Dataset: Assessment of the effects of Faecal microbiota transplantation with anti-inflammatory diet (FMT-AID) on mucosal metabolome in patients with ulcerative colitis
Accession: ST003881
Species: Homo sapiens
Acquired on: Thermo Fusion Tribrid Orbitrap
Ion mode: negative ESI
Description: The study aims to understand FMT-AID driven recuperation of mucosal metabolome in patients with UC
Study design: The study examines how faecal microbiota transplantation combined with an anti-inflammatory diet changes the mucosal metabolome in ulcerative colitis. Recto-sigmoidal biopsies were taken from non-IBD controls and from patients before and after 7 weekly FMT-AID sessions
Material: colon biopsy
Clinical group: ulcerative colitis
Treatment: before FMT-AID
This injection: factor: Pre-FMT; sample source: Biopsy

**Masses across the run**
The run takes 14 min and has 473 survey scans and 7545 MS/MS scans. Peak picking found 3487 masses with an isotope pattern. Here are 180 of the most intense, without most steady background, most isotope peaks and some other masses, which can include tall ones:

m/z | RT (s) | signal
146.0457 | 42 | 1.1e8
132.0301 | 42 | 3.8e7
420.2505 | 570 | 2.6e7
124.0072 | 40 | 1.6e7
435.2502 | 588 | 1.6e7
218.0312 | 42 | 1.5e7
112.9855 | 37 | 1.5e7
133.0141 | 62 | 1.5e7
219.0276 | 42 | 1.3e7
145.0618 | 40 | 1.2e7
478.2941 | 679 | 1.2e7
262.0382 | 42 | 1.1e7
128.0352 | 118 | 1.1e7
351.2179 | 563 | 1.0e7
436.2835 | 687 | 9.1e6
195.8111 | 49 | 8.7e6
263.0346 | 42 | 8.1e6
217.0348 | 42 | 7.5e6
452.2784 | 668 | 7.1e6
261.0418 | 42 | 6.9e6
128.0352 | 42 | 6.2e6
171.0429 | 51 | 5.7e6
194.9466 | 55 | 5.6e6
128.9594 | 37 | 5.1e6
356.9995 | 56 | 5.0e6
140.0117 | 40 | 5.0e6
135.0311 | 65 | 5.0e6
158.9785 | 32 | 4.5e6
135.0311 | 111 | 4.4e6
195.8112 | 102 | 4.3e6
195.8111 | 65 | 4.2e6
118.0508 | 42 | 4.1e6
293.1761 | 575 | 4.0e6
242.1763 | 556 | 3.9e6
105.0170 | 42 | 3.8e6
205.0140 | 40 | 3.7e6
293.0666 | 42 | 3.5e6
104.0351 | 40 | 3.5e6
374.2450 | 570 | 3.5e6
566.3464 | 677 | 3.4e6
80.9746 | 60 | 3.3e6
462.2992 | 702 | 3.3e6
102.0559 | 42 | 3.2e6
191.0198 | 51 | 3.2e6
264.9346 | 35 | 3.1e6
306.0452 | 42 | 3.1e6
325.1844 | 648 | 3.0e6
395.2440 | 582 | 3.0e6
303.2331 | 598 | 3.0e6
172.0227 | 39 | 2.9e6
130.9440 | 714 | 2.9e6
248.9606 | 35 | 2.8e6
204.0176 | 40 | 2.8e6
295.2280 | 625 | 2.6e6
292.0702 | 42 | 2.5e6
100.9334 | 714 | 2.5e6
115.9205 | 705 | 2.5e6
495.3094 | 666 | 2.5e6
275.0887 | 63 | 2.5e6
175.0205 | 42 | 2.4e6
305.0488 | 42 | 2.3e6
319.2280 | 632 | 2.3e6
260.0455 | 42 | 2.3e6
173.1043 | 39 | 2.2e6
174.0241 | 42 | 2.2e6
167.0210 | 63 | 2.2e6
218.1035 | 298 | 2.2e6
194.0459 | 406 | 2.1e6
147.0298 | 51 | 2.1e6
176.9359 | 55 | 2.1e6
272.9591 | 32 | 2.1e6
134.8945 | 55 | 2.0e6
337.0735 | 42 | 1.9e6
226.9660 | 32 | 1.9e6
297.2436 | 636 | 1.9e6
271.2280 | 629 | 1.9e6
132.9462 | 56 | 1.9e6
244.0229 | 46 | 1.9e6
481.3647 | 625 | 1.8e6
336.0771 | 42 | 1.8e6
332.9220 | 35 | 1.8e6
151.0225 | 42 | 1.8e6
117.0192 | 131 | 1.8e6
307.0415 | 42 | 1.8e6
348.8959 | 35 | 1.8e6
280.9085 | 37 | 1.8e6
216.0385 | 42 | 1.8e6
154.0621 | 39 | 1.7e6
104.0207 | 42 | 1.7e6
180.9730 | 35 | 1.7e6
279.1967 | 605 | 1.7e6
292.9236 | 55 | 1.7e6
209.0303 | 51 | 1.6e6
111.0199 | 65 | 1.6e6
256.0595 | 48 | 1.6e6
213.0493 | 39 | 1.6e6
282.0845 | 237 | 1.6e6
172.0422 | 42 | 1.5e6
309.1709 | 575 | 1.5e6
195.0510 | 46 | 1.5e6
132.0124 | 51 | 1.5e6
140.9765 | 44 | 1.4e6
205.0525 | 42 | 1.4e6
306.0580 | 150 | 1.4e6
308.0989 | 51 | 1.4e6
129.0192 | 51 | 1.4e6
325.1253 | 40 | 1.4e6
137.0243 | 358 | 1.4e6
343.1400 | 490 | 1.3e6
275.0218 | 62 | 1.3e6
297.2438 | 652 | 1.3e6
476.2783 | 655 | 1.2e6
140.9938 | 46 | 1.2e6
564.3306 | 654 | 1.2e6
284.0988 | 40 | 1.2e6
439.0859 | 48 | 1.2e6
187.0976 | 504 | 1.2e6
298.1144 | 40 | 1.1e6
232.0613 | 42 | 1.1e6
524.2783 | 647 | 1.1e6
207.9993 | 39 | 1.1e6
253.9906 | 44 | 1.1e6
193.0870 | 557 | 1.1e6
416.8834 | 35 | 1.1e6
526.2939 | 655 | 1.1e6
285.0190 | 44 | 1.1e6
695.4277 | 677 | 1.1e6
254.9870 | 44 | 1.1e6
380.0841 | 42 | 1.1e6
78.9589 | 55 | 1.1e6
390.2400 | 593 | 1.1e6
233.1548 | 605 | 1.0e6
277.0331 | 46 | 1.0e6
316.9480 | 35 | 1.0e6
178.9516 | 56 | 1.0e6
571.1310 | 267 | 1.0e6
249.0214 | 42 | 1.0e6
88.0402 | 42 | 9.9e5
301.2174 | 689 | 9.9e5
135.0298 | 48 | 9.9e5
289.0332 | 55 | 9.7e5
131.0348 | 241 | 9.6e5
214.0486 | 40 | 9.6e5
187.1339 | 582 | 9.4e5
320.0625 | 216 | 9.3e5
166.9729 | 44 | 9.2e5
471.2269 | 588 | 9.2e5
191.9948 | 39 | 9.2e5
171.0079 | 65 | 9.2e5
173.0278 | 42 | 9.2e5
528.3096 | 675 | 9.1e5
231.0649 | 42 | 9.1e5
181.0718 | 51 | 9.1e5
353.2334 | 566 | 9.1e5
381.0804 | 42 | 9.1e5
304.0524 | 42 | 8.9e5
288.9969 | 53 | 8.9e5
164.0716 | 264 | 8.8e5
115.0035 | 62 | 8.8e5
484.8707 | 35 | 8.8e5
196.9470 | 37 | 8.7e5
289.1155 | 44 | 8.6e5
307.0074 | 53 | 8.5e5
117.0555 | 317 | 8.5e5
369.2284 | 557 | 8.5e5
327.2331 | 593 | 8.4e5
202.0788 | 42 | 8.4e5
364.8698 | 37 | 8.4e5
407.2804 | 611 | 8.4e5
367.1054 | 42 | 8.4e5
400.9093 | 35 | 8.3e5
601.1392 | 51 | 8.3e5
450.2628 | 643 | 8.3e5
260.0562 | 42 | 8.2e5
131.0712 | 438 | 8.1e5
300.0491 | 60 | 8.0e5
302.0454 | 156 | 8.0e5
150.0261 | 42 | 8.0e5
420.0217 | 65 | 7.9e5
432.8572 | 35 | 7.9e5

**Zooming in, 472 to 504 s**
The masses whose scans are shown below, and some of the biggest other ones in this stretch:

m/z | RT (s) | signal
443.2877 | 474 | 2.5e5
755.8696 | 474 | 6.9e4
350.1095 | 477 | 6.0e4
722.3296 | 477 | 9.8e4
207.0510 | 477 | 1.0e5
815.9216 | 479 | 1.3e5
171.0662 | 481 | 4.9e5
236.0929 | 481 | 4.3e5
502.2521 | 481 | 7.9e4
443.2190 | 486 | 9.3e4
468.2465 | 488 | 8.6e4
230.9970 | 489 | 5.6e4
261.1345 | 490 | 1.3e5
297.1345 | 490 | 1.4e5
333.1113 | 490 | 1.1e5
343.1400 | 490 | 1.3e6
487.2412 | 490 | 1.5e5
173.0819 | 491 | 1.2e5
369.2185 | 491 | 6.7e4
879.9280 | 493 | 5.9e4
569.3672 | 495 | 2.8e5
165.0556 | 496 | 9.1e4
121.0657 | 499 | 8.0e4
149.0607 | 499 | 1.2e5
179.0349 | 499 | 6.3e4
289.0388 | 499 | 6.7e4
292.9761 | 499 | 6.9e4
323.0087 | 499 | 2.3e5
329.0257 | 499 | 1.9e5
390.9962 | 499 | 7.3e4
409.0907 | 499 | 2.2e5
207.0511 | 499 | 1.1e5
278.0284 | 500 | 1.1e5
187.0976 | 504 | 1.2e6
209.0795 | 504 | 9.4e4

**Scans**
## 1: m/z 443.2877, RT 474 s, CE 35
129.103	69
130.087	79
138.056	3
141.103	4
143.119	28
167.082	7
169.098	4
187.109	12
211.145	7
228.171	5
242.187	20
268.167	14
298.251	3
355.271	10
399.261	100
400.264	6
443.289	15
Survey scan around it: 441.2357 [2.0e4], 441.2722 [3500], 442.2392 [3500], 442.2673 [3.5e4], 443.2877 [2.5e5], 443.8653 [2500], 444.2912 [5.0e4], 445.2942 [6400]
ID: Ion C21H39N4O6-, likely [M-H]- of C21H40N4O6; structure open.
Assigned peaks:
m/z 129.103 C6H13N2O-
m/z 130.087 C6H12NO2-
m/z 143.119 C7H15N2O-
m/z 167.082 C8H11N2O2-
m/z 169.098 C8H13N2O2-
m/z 187.109 C8H15N2O3-
m/z 211.145 C11H19N2O2-
m/z 228.171 C11H22N3O2-
m/z 242.187 C12H24N3O2-
m/z 268.167 C13H22N3O3- loss of C8H17NO3
m/z 355.271 C18H35N4O3- loss of C3H4O3
m/z 399.261 C19H35N4O5- loss of C2H4O
m/z 443.289 C21H39N4O6- precursor

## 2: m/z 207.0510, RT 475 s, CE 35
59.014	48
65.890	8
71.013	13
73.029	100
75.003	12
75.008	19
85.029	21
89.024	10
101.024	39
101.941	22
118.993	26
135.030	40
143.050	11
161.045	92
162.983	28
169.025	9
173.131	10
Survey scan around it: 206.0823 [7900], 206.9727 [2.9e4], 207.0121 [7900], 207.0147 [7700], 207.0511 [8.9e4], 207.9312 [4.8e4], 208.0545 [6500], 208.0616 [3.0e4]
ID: Composition C7H11O7-; not identified further.
Assigned peaks:
m/z 59.014 C2H3O2- loss of C5H8O5
m/z 71.013 C3H3O2- loss of C4H8O5
m/z 73.029 C3H5O2- loss of C4H6O5
m/z 75.008 C2H3O3- loss of C5H8O4
m/z 85.029 C4H5O2- loss of C3H6O5
m/z 89.024 C3H5O3- loss of C4H6O4
m/z 101.024 C4H5O3- loss of C3H6O4
m/z 135.030 C4H7O5- loss of C3H4O2
m/z 161.045 C6H9O5- loss of CH2O2

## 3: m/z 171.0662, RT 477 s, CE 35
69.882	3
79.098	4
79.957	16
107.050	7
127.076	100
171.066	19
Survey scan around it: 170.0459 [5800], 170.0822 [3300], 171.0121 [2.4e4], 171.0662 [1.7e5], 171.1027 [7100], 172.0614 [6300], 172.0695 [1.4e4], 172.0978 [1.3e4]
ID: Ion C8H11O4-, likely [M-H]- of C8H12O4; structure open.
Ranked candidates for C8H12O4 [M-H]-:
1,4-Cyclohexanedicarboxylic acid, O=C(O)C1CCC(C(=O)O)CC1 (0.23)
1,2-Cyclohexanedicarboxylic acid, O=C(O)C1CCCCC1C(=O)O (0.07)
1,3-Cyclohexanedicarboxylic acid, O=C(O)C1CCCC(C(=O)O)C1 (0.06)
cyclohexane-1,1-dicarboxylic acid, O=C(O)C1(C(=O)O)CCCCC1 (0.03)
not listed (0.61)
Assigned peaks:
m/z 107.050 C7H7O- loss of CH2O2 + H2O
m/z 127.076 C7H11O2- loss of CO2
m/z 171.066 C8H11O4- precursor

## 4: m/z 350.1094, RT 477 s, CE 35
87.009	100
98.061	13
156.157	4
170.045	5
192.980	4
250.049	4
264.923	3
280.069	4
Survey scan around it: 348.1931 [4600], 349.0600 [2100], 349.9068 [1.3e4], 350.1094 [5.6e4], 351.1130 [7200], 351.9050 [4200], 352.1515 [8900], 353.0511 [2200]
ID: Ion C13H20NO10-, likely [M-H]- of C13H21NO10; structure open.
Ranked candidates for C13H21NO10 [M-H]-:
N-Acetyl-9-O-acetylneuraminic acid, CC(=O)NC1C(O)CC(O)(C(=O)O)OC1C(O)C(O)COC(C)=O (0.47)
7-O-Acetyl-N-acetylneuraminic acid, CC(=O)NC1C(O)CC(O)(C(=O)O)OC1C(OC(C)=O)C(O)CO (0.10)
CC(=O)NC(C(O)CC(=O)C(=O)O)C(O)C(O)C(O)COC(C)=O (0.05)
CC(=O)NC1C(O)CC(O)(C(=O)O)OC1C(O)C(CO)OC(C)=O (0.04)
CC(=O)NC1C(OC(C)=O)CC(O)(C(=O)O)OC1C(O)C(O)CO (0.03)
not listed (0.31)
Assigned peaks:
m/z 87.009 C3H3O3-
m/z 98.061 C5H8NO-
m/z 170.045 C7H8NO4- loss of C6H12O6

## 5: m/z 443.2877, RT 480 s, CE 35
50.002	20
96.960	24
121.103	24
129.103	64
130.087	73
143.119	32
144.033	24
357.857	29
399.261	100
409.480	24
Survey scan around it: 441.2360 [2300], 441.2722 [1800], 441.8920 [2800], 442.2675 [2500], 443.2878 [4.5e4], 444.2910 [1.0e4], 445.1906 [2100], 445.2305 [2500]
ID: Ion C21H39N4O6-, likely [M-H]- of C21H40N4O6; structure open.
Assigned peaks:
m/z 121.103 C9H13-
m/z 129.103 C6H13N2O-
m/z 130.087 C6H12NO2-
m/z 143.119 C7H15N2O-
m/z 399.261 C19H35N4O5- loss of C2H4O

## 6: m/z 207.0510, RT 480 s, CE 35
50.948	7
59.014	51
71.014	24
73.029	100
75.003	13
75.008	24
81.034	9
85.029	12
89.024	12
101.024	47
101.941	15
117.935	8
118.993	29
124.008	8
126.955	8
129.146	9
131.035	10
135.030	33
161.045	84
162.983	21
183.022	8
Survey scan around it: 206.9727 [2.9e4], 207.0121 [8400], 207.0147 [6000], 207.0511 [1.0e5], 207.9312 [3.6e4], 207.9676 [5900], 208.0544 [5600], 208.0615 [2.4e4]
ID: Composition C7H11O7-; not identified further.
Assigned peaks:
m/z 59.014 C2H3O2- loss of C5H8O5
m/z 71.014 C3H3O2- loss of C4H8O5
m/z 73.029 C3H5O2- loss of C4H6O5
m/z 75.008 C2H3O3- loss of C5H8O4
m/z 81.034 C5H5O- loss of C2H6O6
m/z 85.029 C4H5O2- loss of C3H6O5
m/z 89.024 C3H5O3- loss of C4H6O4
m/z 101.024 C4H5O3- loss of C3H6O4
m/z 131.035 C5H7O4- loss of C2H4O3
m/z 135.030 C4H7O5- loss of C3H4O2
m/z 161.045 C6H9O5- loss of CH2O2

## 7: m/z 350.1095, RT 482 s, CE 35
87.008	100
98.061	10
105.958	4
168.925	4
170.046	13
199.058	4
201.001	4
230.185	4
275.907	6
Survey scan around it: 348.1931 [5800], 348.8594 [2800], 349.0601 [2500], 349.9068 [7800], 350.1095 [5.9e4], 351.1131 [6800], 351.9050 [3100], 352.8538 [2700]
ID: Ion C13H20NO10-, likely [M-H]- of C13H21NO10; structure open.
Ranked candidates for C13H21NO10 [M-H]-:
N-Acetyl-9-O-acetylneuraminic acid, CC(=O)NC1C(O)CC(O)(C(=O)O)OC1C(O)C(O)COC(C)=O (0.49)
7-O-Acetyl-N-acetylneuraminic acid, CC(=O)NC1C(O)CC(O)(C(=O)O)OC1C(OC(C)=O)C(O)CO (0.11)
CC(=O)NC1C(OC(C)=O)CC(O)(C(=O)O)OC1C(O)C(O)CO (0.06)
CC(=O)NC1C(O)CC(O)(C(=O)O)OC1C(O)C(CO)OC(C)=O (0.04)
not listed (0.30)
Assigned peaks:
m/z 87.008 C3H3O3-
m/z 98.061 C5H8NO-
m/z 170.046 C7H8NO4- loss of C6H12O6

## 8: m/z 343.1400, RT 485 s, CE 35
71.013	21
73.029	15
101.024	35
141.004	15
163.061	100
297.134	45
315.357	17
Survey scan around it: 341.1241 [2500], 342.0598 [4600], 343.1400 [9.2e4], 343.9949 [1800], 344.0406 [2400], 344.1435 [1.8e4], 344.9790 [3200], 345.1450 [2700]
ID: Composition C16H23O8-; not identified further.
Assigned peaks:
m/z 71.013 C3H3O2-
m/z 73.029 C3H5O2-
m/z 101.024 C4H5O3-
m/z 163.061 C6H11O5- loss of C10H12O3
m/z 297.134 C15H21O6- loss of CH2O2

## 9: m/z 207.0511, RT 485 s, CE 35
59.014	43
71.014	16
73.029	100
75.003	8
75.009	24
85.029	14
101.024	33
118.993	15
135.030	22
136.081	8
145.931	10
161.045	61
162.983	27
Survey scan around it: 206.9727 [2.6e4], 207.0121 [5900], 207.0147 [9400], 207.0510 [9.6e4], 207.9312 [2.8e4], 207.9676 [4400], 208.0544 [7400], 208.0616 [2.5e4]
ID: Composition C7H11O7-; not identified further.
Assigned peaks:
m/z 59.014 C2H3O2- loss of C5H8O5
m/z 71.014 C3H3O2- loss of C4H8O5
m/z 73.029 C3H5O2- loss of C4H6O5
m/z 75.009 C2H3O3- loss of C5H8O4
m/z 85.029 C4H5O2- loss of C3H6O5
m/z 101.024 C4H5O3- loss of C3H6O4
m/z 135.030 C4H7O5- loss of C3H4O2
m/z 161.045 C6H9O5- loss of CH2O2

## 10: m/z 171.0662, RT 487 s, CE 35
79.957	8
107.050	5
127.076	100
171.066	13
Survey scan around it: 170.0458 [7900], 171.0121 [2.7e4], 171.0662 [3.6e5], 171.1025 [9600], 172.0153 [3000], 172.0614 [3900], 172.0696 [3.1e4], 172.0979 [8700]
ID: Ion C8H11O4-, likely [M-H]- of C8H12O4; structure open.
Ranked candidates for C8H12O4 [M-H]-:
1,4-Cyclohexanedicarboxylic acid, O=C(O)C1CCC(C(=O)O)CC1 (0.23)
1,2-Cyclohexanedicarboxylic acid, O=C(O)C1CCCCC1C(=O)O (0.07)
1,3-Cyclohexanedicarboxylic acid, O=C(O)C1CCCC(C(=O)O)C1 (0.06)
cyclohexane-1,1-dicarboxylic acid, O=C(O)C1(C(=O)O)CCCCC1 (0.03)
not listed (0.61)
Assigned peaks:
m/z 107.050 C7H7O- loss of CH2O2 + H2O
m/z 127.076 C7H11O2- loss of CO2
m/z 171.066 C8H11O4- precursor

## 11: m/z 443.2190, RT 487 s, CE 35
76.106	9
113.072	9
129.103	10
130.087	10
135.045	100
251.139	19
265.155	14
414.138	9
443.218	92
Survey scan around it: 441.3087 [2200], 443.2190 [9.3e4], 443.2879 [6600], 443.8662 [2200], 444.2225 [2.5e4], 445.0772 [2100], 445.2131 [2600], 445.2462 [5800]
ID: Tentative composition C24H31N2O6-.
Ranked candidates for C24H32N2O6 [M-H]-:
JBIR-94, COc1cc(CCC(=O)NCCCCNC(=O)CCc2ccc(O)c(OC)c2)ccc1O (0.34)
not listed (0.66)
Assigned peaks:
m/z 113.072 C5H9N2O-
m/z 129.103 C6H13N2O-
m/z 130.087 C6H12NO2-
m/z 135.045 C8H7O2-
m/z 251.139 C13H19N2O3- loss of C11H12O3
m/z 265.155 C14H21N2O3- loss of C10H10O3
m/z 443.218 C24H31N2O6- precursor

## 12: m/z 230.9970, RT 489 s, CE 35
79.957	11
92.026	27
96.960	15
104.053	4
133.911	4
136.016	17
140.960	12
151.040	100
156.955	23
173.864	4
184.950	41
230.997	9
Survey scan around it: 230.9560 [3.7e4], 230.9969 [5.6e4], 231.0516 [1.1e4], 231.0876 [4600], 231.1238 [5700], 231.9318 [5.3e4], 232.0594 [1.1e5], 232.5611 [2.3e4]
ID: Ion C8H7O6S-, likely [M-H]- of C8H8O6S; structure open.
Ranked candidates for C8H8O6S [M-H]-:
methyl-4-hydroxybenzoate O-sulfate, COC(=O)c1ccc(OS(=O)(=O)O)cc1 (0.27)
Vanillin-4-sulfate, COc1cc(C=O)ccc1OS(=O)(=O)O (0.04)
COC(=O)c1cccc(OS(=O)(=O)O)c1 (in silico) (0.04)
not listed (0.65)
Assigned peaks:
m/z 92.026 C6H4O-•
m/z 96.960 HO4S- loss of C8H6O2
m/z 136.016 C7H4O3-•
m/z 151.040 C8H7O3- loss of SO3
m/z 230.997 C8H7O6S- precursor

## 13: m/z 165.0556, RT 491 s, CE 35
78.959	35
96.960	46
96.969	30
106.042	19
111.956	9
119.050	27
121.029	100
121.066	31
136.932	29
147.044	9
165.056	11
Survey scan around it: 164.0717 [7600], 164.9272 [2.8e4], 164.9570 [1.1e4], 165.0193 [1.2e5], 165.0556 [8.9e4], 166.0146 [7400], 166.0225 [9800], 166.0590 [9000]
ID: Composition C9H9O3-; not identified further.
Assigned peaks:
m/z 106.042 C7H6O-•
m/z 119.050 C8H7O- loss of CH2O2
m/z 121.029 C7H5O2- loss of C2H4O
m/z 121.066 C8H9O- loss of CO2
m/z 147.044 C9H7O2- loss of H2O
m/z 165.056 C9H9O3- precursor

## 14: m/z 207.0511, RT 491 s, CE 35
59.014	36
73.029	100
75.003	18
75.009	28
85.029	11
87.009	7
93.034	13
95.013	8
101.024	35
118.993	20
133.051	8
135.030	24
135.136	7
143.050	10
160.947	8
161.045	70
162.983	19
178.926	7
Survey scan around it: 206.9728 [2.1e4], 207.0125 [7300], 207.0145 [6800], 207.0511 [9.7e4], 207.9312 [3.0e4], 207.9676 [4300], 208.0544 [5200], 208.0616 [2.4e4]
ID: Composition C7H11O7-; not identified further. Likely class: Organooxygen compounds.
Assigned peaks:
m/z 59.014 C2H3O2- loss of C5H8O5
m/z 73.029 C3H5O2- loss of C4H6O5
m/z 75.009 C2H3O3- loss of C5H8O4
m/z 85.029 C4H5O2- loss of C3H6O5
m/z 87.009 C3H3O3- loss of C4H8O4
m/z 93.034 C6H5O-
m/z 95.013 C5H3O2-
m/z 101.024 C4H5O3- loss of C3H6O4
m/z 133.051 C5H9O4- loss of C2H2O3
m/z 135.030 C4H7O5- loss of C3H4O2
m/z 161.045 C6H9O5- loss of CH2O2

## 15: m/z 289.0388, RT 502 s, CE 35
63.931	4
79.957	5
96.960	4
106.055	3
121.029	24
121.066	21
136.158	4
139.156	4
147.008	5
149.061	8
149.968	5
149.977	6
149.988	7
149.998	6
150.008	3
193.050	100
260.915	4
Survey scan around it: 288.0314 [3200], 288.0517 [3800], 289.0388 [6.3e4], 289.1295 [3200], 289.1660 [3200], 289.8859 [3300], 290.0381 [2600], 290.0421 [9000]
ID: Tentative formulas, best first: C11H13O7S-, score 0.86; C13H10N2O4P-, score 0.09. Assuming C11H13O7S-: assigned ions: 193.050 C10H9O4-, 149.061 C9H9O2-, 121.066 C8H9O-, 121.029 C7H5O2-, 96.960 HO4S-.

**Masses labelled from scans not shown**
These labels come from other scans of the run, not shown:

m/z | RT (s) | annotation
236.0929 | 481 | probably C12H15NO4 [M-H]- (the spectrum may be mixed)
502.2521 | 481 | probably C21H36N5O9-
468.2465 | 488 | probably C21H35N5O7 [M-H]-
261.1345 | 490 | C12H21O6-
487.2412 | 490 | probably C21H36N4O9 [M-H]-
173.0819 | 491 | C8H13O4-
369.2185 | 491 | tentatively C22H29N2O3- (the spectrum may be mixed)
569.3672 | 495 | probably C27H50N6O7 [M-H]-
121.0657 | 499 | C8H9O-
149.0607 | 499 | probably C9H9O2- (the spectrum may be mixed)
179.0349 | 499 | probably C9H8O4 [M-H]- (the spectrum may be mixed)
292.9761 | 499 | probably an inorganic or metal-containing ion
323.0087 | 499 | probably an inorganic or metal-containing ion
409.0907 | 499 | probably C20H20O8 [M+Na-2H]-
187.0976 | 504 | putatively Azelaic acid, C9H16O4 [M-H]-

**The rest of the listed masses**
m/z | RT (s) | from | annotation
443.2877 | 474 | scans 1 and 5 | probably C21H40N4O6 [M-H]-
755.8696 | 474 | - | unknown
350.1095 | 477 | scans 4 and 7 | probably C13H21NO10 [M-H]-
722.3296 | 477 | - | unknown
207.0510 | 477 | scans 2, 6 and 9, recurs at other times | C7H11O7- (perhaps background, or a peak's tail)
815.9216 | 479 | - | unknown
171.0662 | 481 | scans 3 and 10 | probably C8H12O4 [M-H]-
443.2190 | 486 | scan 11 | tentatively C24H31N2O6-
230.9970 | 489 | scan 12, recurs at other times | probably C8H8O6S [M-H]- (perhaps background, or a peak's tail)
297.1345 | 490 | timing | probably [M-H]- of the molecule that gives 343.1400 (C15H22O6)
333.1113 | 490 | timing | probably [M+Cl]- of the molecule that gives 343.1400 (C15H22O6)
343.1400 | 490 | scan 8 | C16H23O8-, which with 297.1345 and 333.1113 fits [M+HCOO]- of C15H22O6
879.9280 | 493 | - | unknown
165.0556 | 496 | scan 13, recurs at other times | C9H9O3- (perhaps background, or a peak's tail)
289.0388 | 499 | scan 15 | unknown
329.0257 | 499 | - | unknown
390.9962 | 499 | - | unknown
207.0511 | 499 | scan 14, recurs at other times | C7H11O7- (perhaps background, or a peak's tail)
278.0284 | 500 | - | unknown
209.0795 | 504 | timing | probably [M+Na-2H]- of the molecule that gives 187.0976 (putatively Azelaic acid)

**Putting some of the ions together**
- At 490 s, 3 masses probably come from one molecule, C15H22O6: 343.1400 [M+HCOO]-, 297.1345 [M-H]- and 333.1113 [M+Cl]-.
- At 504 s, 2 masses probably come from one molecule, putatively Azelaic acid (C9H16O4): 187.0976 [M-H]- and 209.0795 [M+Na-2H]-.